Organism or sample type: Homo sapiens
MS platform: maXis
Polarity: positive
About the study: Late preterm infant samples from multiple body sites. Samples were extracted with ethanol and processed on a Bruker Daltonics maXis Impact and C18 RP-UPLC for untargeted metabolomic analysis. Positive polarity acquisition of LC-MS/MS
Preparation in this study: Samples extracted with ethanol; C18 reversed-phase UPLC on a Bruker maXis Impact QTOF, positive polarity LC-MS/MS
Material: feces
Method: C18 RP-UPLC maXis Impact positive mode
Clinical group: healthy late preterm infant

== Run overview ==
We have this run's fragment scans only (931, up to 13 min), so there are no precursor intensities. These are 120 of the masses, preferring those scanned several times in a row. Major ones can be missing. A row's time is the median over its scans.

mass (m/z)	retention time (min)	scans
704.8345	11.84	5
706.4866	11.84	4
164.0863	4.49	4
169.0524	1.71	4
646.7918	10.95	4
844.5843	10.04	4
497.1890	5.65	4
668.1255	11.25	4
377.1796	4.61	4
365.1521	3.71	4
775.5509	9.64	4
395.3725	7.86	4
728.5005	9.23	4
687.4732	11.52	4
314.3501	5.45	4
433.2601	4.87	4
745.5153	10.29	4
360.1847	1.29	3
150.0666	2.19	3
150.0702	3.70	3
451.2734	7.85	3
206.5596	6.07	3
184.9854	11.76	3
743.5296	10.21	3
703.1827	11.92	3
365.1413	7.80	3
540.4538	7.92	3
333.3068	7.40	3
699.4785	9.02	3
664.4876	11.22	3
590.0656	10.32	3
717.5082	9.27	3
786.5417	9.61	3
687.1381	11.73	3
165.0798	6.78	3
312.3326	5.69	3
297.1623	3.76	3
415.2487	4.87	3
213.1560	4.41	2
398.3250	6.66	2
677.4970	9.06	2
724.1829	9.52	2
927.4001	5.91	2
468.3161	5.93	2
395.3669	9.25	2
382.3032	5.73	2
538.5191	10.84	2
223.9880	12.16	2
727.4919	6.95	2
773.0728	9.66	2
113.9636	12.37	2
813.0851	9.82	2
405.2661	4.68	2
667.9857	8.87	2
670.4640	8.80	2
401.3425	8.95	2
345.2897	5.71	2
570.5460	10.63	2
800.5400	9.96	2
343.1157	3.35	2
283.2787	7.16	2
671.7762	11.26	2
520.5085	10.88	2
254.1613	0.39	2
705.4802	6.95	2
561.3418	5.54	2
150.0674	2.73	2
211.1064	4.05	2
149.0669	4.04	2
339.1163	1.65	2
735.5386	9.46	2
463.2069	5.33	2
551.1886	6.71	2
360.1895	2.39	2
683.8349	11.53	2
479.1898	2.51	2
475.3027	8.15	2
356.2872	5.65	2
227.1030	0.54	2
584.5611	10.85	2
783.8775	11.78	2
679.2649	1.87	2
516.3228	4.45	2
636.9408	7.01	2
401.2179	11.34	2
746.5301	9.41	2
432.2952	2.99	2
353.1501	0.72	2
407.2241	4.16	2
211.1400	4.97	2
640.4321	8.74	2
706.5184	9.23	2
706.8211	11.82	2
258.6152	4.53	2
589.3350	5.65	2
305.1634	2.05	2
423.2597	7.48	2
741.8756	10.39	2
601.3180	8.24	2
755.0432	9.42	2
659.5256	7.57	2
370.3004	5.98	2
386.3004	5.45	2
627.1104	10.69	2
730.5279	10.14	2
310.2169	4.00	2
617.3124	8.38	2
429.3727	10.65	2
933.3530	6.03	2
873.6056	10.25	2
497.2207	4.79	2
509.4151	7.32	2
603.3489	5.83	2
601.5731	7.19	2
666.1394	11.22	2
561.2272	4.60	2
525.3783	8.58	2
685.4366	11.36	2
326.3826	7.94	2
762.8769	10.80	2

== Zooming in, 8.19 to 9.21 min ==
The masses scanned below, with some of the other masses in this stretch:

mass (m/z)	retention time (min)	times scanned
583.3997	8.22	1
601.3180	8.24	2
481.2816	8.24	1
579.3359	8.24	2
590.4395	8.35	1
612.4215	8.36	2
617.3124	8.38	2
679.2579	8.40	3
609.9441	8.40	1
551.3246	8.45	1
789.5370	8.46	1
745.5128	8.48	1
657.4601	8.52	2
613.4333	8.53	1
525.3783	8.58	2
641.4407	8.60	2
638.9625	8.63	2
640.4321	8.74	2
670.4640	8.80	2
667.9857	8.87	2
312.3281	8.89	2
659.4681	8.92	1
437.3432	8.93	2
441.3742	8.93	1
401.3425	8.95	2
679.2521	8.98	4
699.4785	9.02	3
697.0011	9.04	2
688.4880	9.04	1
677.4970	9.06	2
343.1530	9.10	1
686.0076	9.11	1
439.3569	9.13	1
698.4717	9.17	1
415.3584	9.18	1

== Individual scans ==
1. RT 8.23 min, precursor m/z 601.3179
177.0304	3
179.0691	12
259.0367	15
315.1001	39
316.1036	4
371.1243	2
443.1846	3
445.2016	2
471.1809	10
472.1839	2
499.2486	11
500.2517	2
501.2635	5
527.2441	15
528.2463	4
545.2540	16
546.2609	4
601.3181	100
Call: Best ion formula, uncertain: C28H51NaO10P+. This scan alone may not settle the call.

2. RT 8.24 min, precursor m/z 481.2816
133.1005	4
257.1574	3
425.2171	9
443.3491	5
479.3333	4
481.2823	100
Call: Best ion formula, uncertain: C32H37N2O2+. This scan alone may not settle the call. (p = 0.71).
Ranked candidates for C32H36N2O2 [M+H]+:
4-[4-(4-butoxyanilino)phenyl]-N-(4-butoxyphenyl)aniline, CCCCOc1ccc(Nc2ccc(-c3ccc(Nc4ccc(OCCCC)cc4)cc3)cc2)cc1: 0.06
CCCCn1c2cc3c(=O)c4c(C)cc(C)cc4n(CCCC)c3cc2c(=O)c2c(C)cc(C)cc21: 0.05
2,5,9-tributyl-12H-quinolino[2,3-b]acridine-7,14-dione, CCCCc1ccc2[nH]c3cc4c(=O)c5cc(CCCC)ccc5n(CCCC)c4cc3c(=O)c2c1: 0.03
not listed: 0.86
Annotated peaks:
481.2823 = precursor
425.2171 = C28H29N2O2+ loss of C4H8
133.1005 = C10H13+

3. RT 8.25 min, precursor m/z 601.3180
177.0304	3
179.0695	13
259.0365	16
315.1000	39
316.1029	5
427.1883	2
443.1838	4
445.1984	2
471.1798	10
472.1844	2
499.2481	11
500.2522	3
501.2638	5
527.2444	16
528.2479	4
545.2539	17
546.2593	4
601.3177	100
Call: Best ion formula, uncertain: C28H51NaO10P+. This scan alone may not settle the call. (p = 0.80).
Annotated peaks:
601.3177 = precursor
545.2539 = C24H43NaO10P+ loss of C4H8
471.1798 = C20H33NaO9P+ loss of C8H18O
427.1883 = C19H33NaO7P+ loss of C9H18O3

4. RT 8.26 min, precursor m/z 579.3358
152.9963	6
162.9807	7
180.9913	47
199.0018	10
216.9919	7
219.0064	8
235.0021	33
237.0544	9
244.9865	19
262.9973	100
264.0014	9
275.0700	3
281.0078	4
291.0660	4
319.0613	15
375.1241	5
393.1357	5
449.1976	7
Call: Best ion formula, uncertain: C28H52O10P+. This scan alone may not settle the call.

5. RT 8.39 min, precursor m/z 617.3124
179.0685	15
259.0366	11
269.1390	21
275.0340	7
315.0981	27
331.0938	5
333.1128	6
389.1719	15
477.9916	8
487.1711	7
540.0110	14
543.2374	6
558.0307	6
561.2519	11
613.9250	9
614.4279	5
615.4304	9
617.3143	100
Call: Mass differences fit C4H8 to 561.2519. Candidate ion formulas, none certain: C37H45O8+, score 0.10.

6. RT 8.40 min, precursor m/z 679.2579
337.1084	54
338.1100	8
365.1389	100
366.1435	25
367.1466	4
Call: Candidate ion formulas, none certain: C33H43O15+, score 0.29.

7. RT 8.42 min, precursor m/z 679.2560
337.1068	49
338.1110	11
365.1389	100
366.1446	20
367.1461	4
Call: Candidate ion formulas, none certain: C33H43O15+, score 0.18; C40H39O10+, score 0.09; C31H44NaO15+, score 0.08.

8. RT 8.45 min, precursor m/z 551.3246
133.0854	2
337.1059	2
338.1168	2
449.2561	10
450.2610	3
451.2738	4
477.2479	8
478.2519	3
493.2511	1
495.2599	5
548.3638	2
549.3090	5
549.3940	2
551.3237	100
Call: Likely formula C33H43FN2O4 ([M+H]+, ion C33H44FN2O4+). This scan alone may not settle the call. (p = 0.71).
Ranked candidates for C33H43FN2O4 [M+H]+:
Cc1nc2c(cc(C3CCC(C)(C)CC3)n2C)c(-c2cc(F)c3c(c2C)CCCO3)c1C(OC(C)(C)C)C(=O)O: 0.27
not listed: 0.73
Annotated peaks:
551.3237 = precursor
495.2599 = C29H36FN2O4+ loss of C4H8
493.2511 = C29H34FN2O4+ loss of C4H10
477.2479 = C30H34FO4+ loss of C3H10N2
338.1168 = C20H17FNO3+

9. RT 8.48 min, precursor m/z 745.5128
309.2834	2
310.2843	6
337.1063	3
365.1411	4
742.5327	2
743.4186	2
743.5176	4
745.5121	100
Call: Ion formula C38H74NaO12+; adduct and structure open. Another ion of the same compound would help confirm this.

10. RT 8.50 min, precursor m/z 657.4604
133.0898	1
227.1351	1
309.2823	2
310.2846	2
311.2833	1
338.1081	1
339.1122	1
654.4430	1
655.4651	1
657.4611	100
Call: Best ion formula, uncertain: C34H66NaO10+. This scan alone may not settle the call.

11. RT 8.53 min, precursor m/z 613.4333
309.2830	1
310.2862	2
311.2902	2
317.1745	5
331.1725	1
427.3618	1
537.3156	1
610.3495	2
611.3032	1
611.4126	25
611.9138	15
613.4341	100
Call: Best ion formula, uncertain: C32H62NaO9+. Another ion of the same compound would help confirm this.

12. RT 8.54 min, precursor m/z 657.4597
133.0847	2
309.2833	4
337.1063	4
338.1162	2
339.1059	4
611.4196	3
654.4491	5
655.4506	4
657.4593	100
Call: Best ion formula, uncertain: C34H66NaO10+. This scan alone may not settle the call.

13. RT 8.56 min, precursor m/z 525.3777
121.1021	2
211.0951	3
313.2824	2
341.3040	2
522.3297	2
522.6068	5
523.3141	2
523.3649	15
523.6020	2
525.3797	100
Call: Best ion formula, uncertain: C28H54NaO7+. This scan alone may not settle the call.

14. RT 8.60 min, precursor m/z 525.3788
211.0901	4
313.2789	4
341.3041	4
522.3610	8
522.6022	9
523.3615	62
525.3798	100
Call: Best ion formula, uncertain: C28H54NaO7+. This scan alone may not settle the call.

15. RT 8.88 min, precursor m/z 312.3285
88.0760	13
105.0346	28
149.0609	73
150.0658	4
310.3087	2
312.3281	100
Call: Ion formula C20H42NO+; adduct and structure open. This scan alone may not settle the call.

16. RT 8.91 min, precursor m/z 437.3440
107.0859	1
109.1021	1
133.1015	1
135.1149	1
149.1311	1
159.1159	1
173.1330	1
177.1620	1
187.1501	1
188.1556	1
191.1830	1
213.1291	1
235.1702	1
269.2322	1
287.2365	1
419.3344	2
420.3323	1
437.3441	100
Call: Best ion formula, uncertain: C30H45O2+. (p = 0.56).
Annotated peaks:
437.3441 = precursor
419.3344 = C30H43O+ loss of H2O
287.2365 = C20H31O+ loss of C10H14O
235.1702 = C15H23O2+
213.1291 = C15H17O+
187.1501 = C14H19+
177.1620 = C13H21+
173.1330 = C13H17+
159.1159 = C12H15+
149.1311 = C11H17+
135.1149 = C10H15+
133.1015 = C10H13+
109.1021 = C8H13+
107.0859 = C8H11+

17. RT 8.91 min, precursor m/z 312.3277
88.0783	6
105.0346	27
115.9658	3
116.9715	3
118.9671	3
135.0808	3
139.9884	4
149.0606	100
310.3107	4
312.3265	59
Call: Ion formula C20H42NO+; adduct and structure open. This scan alone may not settle the call. Some main peaks are unassigned, so the spectrum may be mixed.

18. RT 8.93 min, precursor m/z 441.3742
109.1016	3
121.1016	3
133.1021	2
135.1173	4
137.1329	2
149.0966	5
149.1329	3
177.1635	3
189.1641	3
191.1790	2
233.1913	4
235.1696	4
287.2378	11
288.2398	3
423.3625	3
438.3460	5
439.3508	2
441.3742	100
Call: Best ion formula, uncertain: C30H49O2+. This scan alone may not settle the call. (p = 0.85).
Ranked candidates for C30H48O2 [M+H]+:
11-oxo-alpha-amyrin, CC1CCC2(C)CCC3(C)C(=CC(=O)C4C5(C)CCC(O)C(C)(C)C5CCC43C)C2C1C: 0.12
11-oxo-beta-amyrin, CC1(C)CCC2(C)CCC3(C)C(=CC(=O)C4C5(C)CCC(O)C(C)(C)C5CCC43C)C2C1: 0.10
not listed: 0.78
Annotated peaks:
441.3742 = precursor
423.3625 = C30H47O+ loss of H2O
287.2378 = C20H31O+ loss of C10H18O
235.1696 = C15H23O2+
233.1913 = C16H25O+
191.1790 = C14H23+
189.1641 = C14H21+
177.1635 = C13H21+
149.1329 = C11H17+
149.0966 = C10H13O+
137.1329 = C10H17+
135.1173 = C10H15+
133.1021 = C10H13+
121.1016 = C9H13+
109.1016 = C8H13+

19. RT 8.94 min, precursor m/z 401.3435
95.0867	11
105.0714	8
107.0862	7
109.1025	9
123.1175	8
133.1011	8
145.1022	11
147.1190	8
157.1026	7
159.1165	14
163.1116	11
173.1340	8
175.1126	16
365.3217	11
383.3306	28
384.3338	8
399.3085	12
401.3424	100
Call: Likely formula C27H44O2 ([M+H]+, ion C27H45O2+). (p = 0.79). Class: Steroids and steroid derivatives. This scan alone may not settle the call.
Ranked candidates for C27H44O2 [M+H]+:
7-Oxocholesterol, CC(C)CCCC(C)C1CCC2C3C(=O)C=C4CC(O)CCC4(C)C3CCC12C: 0.38
CC(C)CCCC(C)C1CCC2C3C(=O)C=C4CCCC(O)C4(C)C3CCC12C: 0.07
alfacalcidol, C=C1C(=CC=C2CCCC3(C)C2CCC3C(C)CCCC(C)C)CC(O)CC1O: 0.07
CCCCCCCCC1CCC2C3C(=O)C=C4CC(O)CCC4(C)C3CCC12C: 0.06
not listed: 0.42
Annotated peaks:
401.3424 = precursor
383.3306 = C27H43O+ loss of H2O
365.3217 = C27H41+ loss of 2 H2O
175.1126 = C12H15O+
173.1340 = C13H17+
163.1116 = C11H15O+
159.1165 = C12H15+
157.1026 = C12H13+
145.1022 = C11H13+
133.1011 = C10H13+
123.1175 = C9H15+
109.1025 = C8H13+
107.0862 = C8H11+
105.0714 = C8H9+
95.0867 = C7H11+

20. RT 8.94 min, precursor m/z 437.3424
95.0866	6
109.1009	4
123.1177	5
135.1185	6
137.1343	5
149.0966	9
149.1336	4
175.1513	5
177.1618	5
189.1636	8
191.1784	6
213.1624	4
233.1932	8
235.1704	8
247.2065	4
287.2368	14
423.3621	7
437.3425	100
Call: Ion formula C30H45O2+; adduct and structure open. (p = 0.98). Class: Prenol lipids. This scan alone may not settle the call.
Ranked candidates for C30H44O2 [M+H]+:
CC1CCC2(C)CCC3(C)C(=CC(=O)C4C5(C)C=CC(=O)C(C)(C)C5CCC43C)C2C1C (in silico): 0.05
CC1(C)CCC2(C)CCC3(C)C(=CC(=O)C4C5(C)C=CC(=O)C(C)(C)C5CCC43C)C2C1 (in silico): 0.05
not listed: 0.90
Annotated peaks:
437.3425 = precursor
287.2368 = C20H31O+ loss of C10H14O
247.2065 = C17H27O+ loss of C13H18O
235.1704 = C15H23O2+
213.1624 = C16H21+
191.1784 = C14H23+
189.1636 = C14H21+
177.1618 = C13H21+
149.1336 = C11H17+
149.0966 = C10H13O+
135.1185 = C10H15+
123.1177 = C9H15+
109.1009 = C8H13+
95.0866 = C7H11+

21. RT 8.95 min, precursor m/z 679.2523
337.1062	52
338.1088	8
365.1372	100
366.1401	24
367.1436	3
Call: Candidate ion formulas, none certain: C40H39O10+, score 0.16.

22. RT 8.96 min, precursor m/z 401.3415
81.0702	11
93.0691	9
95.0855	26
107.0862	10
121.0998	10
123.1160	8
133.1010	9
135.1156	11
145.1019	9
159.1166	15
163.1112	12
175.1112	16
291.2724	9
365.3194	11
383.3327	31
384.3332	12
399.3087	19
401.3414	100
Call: [M+H]+ of C27H44O2; probably 7-Oxocholesterol, CC(C)CCCC(C)C1CCC2C3C(=O)C=C4CC(O)CCC4(C)C3CCC12C or a near isomer. This scan alone may not settle the call. (p = 0.77).
Ranked candidates for C27H44O2 [M+H]+:
7-Oxocholesterol, CC(C)CCCC(C)C1CCC2C3C(=O)C=C4CC(O)CCC4(C)C3CCC12C: 0.37
5alpha-Cholestane-3,6-dione, CC(C)CCCC(C)C1CCC2C3CC(=O)C4CC(=O)CCC4(C)C3CCC12C: 0.13
cholesta-5,7-dien-3beta,25-diol, CC(CCCC(C)(C)O)C1CCC2C3=CC=C4CC(O)CCC4(C)C3CCC21C: 0.06
CC(C)CCCC(C)C1CCC2C3C(C=O)=C4CC(O)CCC4(C)C3CCC12C: 0.06
cholesta-5,7-dien-3beta,24S-diol, CC(C)C(O)CCC(C)C1CCC2C3=CC=C4CC(O)CCC4(C)C3CCC21C: 0.04
not listed: 0.34
Annotated peaks:
401.3414 = precursor
383.3327 = C27H43O+ loss of H2O
365.3194 = C27H41+ loss of 2 H2O
175.1112 = C12H15O+
163.1112 = C11H15O+
159.1166 = C12H15+
145.1019 = C11H13+
135.1156 = C10H15+
133.1010 = C10H13+
123.1160 = C9H15+
121.0998 = C9H13+
107.0862 = C8H11+
95.0855 = C7H11+
93.0691 = C7H9+
81.0702 = C6H9+

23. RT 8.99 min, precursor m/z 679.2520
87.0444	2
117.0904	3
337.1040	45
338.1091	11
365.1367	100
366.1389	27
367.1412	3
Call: Candidate ion formulas, none certain: C40H39O10+, score 0.14.

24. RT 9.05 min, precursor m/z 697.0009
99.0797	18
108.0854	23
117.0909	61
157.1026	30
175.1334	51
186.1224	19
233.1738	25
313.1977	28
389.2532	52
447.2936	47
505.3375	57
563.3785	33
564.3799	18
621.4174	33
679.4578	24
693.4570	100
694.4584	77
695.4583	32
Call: Unassigned.

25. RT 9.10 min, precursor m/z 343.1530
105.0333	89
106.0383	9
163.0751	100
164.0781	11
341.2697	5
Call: Tentatively Di(propylene glycol) dibenzoate, CC(COCC(C)OC(=O)c1ccccc1)OC(=O)c1ccccc1 (C20H22O5, [M+H]+). (p = 0.61).
Ranked candidates for C20H22O5 [M+H]+:
Di(propylene glycol) dibenzoate, CC(COCC(C)OC(=O)c1ccccc1)OC(=O)c1ccccc1: 0.61
2-(2-benzoyloxypropoxy)propyl benzoate, CC(COC(=O)c1ccccc1)OCC(C)OC(=O)c1ccccc1: 0.11
3-(3-benzoyloxypropoxy)propyl benzoate, O=C(OCCCOCCCOC(=O)c1ccccc1)c1ccccc1: 0.10
2-(1-benzoyloxypropan-2-yloxy)propyl benzoate, CC(COC(=O)c1ccccc1)OC(C)COC(=O)c1ccccc1: 0.09
not listed: 0.09
Annotated peaks:
163.0751 = C10H11O2+ loss of C10H12O3
105.0333 = C7H5O+

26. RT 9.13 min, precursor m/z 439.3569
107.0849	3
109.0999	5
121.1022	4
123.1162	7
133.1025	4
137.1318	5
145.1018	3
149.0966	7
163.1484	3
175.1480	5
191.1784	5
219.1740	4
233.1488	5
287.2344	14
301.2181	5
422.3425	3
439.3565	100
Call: Likely formula C30H46O2 ([M+H]+, ion C30H47O2+). (p = 0.78).
Ranked candidates for C30H46O2 [M+H]+:
CC1CCC2(C)CCC3(C)C(=CC(=O)C4C5(C)CCC(=O)C(C)(C)C5CCC43C)C2C1C: 0.07
Olean-12-ene-3,11-dione, CC1(C)CCC2(C)CCC3(C)C(=CC(=O)C4C5(C)CCC(=O)C(C)(C)C5CCC43C)C2C1: 0.05
not listed: 0.88
Annotated peaks:
439.3565 = precursor
301.2181 = C20H29O2+ loss of C10H18
287.2344 = C20H31O+ loss of C10H16O
219.1740 = C15H23O+
191.1784 = C14H23+
175.1480 = C13H19+
163.1484 = C12H19+
149.0966 = C10H13O+
145.1018 = C11H13+
137.1318 = C10H17+
133.1025 = C10H13+
123.1162 = C9H15+
121.1022 = C9H13+
109.0999 = C8H13+
107.0849 = C8H11+

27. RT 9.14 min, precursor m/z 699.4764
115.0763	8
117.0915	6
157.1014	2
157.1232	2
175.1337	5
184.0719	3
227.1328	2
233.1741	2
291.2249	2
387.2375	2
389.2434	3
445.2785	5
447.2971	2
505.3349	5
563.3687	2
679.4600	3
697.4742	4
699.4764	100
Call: A weak lead: PC 30:4, C38H68NO8P, [M+H]+. The selected precursor is its M+1 isotope peak. (p = 0.50)

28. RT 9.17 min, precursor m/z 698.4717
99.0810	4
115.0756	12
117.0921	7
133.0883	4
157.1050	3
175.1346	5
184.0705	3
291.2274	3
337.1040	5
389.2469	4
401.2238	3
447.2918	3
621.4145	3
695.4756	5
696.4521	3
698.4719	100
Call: A weak lead: PC 30:4, C38H68NO8P, [M+H]+. This scan alone may not settle the call. (p = 0.65).
Annotated peaks:
698.4719 = precursor
389.2469 = C20H38O5P+
175.1346 = C9H19O3+
117.0921 = C6H13O2+
115.0756 = C6H11O2+
99.0810 = C6H11O+

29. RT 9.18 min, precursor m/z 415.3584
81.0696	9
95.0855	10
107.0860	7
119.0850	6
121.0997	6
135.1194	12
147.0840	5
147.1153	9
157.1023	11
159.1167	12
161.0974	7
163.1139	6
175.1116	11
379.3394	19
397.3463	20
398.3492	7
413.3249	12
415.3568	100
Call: Likely formula C28H46O2 ([M+H]+, ion C28H47O2+). (p = 0.82).
Ranked candidates for C28H46O2 [M+H]+:
CC(C)C(C)CCC(C)C1CCC2C3C(C=O)=C4CC(O)CCC4(C)C3CCC12C: 0.09
C=C1C(=CC=C2CCCC3(C)C2CCC3C(C)CCC(C)C(C)C)CC(O)CC1O: 0.06
7-Ketocampesterol, CC(C)C(C)CCC(C)C1CCC2C3C(=O)C=C4CC(O)CCC4(C)C3CCC12C: 0.06
CCC(CCCC1CCC2C3C(=O)C=C4CC(O)CCC4(C)C3CCC12C)C(C)C: 0.04
not listed: 0.75
Annotated peaks:
415.3568 = precursor
397.3463 = C28H45O+ loss of H2O
379.3394 = C28H43+ loss of 2 H2O
175.1116 = C12H15O+
161.0974 = C11H13O+
159.1167 = C12H15+
157.1023 = C12H13+
147.1153 = C11H15+
121.0997 = C9H13+
119.0850 = C9H11+
107.0860 = C8H11+
95.0855 = C7H11+
81.0696 = C6H9+

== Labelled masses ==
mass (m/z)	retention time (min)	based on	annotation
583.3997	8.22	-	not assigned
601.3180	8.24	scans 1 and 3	tentatively C28H51NaO10P+
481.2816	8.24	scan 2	tentatively C32H37N2O2+
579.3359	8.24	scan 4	tentatively C28H52O10P+
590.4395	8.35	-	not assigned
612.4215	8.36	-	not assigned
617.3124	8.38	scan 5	not assigned
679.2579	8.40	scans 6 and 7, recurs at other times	not assigned (perhaps background, or a peak's tail)
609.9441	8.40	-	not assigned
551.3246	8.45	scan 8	probably C33H43FN2O4 [M+H]+
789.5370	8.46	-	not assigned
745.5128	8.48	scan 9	probably C38H74NaO12+
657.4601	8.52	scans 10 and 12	tentatively C34H66NaO10+
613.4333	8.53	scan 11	tentatively C32H62NaO9+
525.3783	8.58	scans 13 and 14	tentatively C28H54NaO7+
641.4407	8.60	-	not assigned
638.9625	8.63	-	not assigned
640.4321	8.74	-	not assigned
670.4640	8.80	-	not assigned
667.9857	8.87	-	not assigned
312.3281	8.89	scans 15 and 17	probably C20H42NO+
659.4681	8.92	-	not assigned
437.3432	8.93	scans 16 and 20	tentatively C30H45O2+
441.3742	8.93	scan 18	tentatively C30H49O2+
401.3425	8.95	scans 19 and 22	likely 7-Oxocholesterol or an isomer, C27H44O2 [M+H]+
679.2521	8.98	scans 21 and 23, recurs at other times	not assigned (perhaps background, or a peak's tail)
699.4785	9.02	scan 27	perhaps an isotope peak of C38H69NO8P+
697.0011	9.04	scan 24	not assigned
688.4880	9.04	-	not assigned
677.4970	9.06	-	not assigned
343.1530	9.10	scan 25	tentatively Di(propylene glycol) dibenzoate, C20H22O5 [M+H]+, usually a lab contaminant
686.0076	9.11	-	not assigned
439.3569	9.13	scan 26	probably C30H46O2 [M+H]+
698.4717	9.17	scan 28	tentatively PC 30:4, C38H68NO8P [M+H]+
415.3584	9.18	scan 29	probably C28H46O2 [M+H]+